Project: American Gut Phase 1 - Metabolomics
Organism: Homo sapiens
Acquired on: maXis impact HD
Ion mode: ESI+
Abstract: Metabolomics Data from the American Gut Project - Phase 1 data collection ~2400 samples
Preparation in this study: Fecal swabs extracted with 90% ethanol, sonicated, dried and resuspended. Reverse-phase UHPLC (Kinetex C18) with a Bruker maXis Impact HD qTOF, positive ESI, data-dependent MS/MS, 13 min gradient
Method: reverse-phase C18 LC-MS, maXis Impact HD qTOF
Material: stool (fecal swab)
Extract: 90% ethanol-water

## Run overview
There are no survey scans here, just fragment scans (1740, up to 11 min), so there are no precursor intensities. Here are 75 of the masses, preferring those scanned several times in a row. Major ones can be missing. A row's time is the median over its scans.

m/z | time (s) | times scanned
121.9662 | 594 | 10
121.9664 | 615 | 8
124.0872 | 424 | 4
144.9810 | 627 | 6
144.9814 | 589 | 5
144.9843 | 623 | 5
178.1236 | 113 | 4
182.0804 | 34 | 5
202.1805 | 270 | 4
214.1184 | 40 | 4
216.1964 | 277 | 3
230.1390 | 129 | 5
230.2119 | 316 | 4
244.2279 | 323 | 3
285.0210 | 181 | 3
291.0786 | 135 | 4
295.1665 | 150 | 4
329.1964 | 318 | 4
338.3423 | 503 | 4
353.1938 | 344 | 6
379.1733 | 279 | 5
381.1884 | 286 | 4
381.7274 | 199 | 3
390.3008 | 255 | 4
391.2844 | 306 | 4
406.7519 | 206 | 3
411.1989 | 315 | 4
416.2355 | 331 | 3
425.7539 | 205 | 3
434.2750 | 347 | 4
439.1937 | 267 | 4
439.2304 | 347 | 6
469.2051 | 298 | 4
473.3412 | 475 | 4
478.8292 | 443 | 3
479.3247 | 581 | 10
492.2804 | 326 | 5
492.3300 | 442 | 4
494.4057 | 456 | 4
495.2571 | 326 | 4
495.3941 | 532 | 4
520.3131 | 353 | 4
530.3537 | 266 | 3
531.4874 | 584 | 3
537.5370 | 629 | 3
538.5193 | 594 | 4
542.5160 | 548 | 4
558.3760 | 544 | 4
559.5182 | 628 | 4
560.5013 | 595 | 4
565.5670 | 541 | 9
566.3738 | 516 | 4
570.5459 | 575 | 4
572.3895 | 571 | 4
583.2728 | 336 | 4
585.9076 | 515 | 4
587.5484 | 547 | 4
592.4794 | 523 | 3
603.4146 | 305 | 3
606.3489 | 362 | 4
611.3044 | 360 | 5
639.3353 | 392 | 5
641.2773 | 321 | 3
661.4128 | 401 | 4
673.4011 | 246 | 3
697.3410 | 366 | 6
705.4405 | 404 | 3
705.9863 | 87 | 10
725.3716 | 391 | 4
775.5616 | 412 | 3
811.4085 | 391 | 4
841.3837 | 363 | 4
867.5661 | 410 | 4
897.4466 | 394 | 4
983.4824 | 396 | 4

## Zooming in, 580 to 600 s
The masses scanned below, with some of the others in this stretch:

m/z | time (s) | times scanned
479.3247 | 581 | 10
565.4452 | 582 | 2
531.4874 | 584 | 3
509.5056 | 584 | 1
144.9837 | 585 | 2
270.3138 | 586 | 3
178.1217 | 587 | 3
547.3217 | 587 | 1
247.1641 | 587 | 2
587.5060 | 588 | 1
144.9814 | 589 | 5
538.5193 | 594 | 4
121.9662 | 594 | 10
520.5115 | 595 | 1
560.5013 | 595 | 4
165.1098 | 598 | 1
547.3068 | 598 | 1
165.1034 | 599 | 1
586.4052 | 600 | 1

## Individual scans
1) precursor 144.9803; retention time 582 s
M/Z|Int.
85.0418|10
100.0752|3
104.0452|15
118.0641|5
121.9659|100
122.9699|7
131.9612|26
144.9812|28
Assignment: Reads as inorganic or metal-containing ion. (p = 0.80)

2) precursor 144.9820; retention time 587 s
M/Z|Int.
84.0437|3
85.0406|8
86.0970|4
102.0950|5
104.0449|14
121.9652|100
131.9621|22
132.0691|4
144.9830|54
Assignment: Ion formula probably C5H2N2NaS+. A better scan would help confirm this. Some main peaks are unassigned, so the spectrum may be mixed.

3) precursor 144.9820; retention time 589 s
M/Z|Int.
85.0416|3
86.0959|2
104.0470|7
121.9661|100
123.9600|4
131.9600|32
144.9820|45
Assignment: Reads as inorganic or metal-containing ion. (p = 0.80)

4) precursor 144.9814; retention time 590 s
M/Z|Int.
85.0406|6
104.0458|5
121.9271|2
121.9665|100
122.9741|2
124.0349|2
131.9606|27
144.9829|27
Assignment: Reads as inorganic or metal-containing ion. (p = 0.80)

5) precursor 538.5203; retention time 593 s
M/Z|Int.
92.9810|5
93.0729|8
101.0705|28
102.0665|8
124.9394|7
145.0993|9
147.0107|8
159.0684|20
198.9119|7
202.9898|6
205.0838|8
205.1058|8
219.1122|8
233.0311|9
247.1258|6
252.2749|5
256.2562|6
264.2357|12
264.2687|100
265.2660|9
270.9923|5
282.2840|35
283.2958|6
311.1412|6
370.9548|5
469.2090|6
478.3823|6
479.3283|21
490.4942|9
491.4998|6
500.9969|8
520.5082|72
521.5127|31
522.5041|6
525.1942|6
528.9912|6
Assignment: Probably Cer 34:1;O2, C34H67NO3, as [M+H]+. (p = 0.75).
Peaks:
  520.5082 = C34H66NO2+ loss of H2O
  490.4942 = C33H64NO+ loss of CH4O2
  264.2687 = C18H34N+

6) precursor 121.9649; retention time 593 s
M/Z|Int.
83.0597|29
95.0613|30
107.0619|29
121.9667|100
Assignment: Reads as inorganic or metal-containing ion. A better scan would help confirm this. (p = 0.56)

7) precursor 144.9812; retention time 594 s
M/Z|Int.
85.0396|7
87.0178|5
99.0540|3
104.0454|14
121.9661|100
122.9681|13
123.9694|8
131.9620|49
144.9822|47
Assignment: Reads as inorganic or metal-containing ion. (p = 0.80)

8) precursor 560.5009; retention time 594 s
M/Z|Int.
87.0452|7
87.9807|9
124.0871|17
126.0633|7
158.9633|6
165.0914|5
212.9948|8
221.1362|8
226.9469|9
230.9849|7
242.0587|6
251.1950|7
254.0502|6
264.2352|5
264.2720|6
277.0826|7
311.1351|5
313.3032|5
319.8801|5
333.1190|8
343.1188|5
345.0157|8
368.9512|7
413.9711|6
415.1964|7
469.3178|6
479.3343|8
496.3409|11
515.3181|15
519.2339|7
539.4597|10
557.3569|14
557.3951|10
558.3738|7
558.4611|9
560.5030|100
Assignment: Elutes with scan 5, and together they fit one molecule, C34H67NO3, as [M+H]+ there and [M+Na]+ here. Going by this scan only: Ion formula probably C36H66NO3+. A better scan would help confirm this.

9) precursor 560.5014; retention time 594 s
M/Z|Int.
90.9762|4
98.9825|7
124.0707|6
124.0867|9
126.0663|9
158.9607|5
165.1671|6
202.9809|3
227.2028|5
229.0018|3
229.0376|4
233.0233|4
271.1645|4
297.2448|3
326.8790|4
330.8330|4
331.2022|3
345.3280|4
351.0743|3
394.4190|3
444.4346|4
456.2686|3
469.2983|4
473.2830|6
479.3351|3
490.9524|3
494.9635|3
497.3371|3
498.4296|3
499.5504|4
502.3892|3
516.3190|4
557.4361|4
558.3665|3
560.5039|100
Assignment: Appears at about the same time as scan 5, and together they fit one molecule, C34H67NO3, as [M+H]+ there and [M+Na]+ here. From this scan alone: Ion formula probably C36H66NO3+. A better scan would help confirm this.

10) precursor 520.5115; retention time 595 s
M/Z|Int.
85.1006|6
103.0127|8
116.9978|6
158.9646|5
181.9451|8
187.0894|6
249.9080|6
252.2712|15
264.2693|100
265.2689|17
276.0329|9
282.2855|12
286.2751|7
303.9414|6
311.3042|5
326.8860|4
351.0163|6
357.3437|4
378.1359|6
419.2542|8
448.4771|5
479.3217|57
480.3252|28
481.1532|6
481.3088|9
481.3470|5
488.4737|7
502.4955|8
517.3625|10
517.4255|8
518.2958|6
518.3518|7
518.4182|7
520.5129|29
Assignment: Elutes with scan 5, and the two masses fit one molecule, C34H67NO3, as [M+H]+ there and [M+H-H2O]+ here. The ion is then C34H66NO2+.

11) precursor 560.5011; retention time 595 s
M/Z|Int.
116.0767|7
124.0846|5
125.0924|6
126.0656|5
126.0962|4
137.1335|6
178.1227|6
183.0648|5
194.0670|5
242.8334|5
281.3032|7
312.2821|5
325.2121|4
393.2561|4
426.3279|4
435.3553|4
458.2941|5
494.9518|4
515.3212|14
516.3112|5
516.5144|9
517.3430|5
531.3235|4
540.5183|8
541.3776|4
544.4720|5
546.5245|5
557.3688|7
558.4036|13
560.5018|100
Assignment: Appears at about the same time as scan 5, and together they fit one molecule, C34H67NO3, as [M+H]+ there and [M+Na]+ here. Without that clue: Ion formula probably C36H66NO3+. A better scan would help confirm this.

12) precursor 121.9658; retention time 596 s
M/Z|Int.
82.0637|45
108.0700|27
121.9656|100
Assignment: Reads as inorganic or metal-containing ion. A better scan would help confirm this. (p = 0.57)

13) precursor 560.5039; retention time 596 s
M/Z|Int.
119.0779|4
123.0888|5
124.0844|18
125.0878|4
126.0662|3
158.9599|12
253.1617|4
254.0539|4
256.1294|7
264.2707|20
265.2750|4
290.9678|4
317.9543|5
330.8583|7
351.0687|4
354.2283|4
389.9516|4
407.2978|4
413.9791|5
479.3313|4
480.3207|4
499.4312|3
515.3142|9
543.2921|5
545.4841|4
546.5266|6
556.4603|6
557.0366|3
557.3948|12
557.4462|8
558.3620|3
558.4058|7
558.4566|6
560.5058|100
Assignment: Elutes with scan 5, and the two masses fit one molecule, C34H67NO3, as [M+H]+ there and [M+Na]+ here. Without that clue: Ion formula probably C36H66NO3+. A better scan would help confirm this.

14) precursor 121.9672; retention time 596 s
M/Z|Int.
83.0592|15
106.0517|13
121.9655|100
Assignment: Reads as inorganic or metal-containing ion. A better scan would help confirm this. (p = 0.69)

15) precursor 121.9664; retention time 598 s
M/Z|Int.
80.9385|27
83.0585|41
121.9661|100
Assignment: Reads as inorganic or metal-containing ion. A better scan would help confirm this. (p = 0.70)

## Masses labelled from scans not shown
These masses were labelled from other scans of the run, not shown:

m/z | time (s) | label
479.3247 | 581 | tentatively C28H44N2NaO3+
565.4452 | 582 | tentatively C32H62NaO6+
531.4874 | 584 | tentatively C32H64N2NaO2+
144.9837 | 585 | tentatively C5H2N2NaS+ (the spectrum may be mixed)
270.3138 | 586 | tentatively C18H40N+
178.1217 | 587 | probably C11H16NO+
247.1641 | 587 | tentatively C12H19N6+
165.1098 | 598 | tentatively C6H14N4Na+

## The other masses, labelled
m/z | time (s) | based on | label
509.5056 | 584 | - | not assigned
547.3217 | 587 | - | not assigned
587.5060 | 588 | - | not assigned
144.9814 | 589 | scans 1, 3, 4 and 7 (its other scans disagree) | probably an inorganic or metal-containing ion
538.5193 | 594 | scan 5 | likely Cer 34:1;O2, C34H67NO3 [M+H]+
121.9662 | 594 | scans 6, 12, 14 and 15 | probably an inorganic or metal-containing ion
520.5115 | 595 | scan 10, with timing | probably [M+H-H2O]+ of the molecule that gives 538.5193 (likely Cer 34:1;O2)
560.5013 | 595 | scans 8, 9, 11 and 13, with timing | tentatively C36H66NO3+, though it may just be [M+Na]+ of the molecule that gives 538.5193 (likely Cer 34:1;O2)
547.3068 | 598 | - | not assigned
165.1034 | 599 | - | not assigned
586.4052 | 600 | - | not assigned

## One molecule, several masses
- At 594 s, 2 masses probably come from one molecule, likely Cer 34:1;O2 (C34H67NO3): 538.5193 [M+H]+ and 520.5115 [M+H-H2O]+.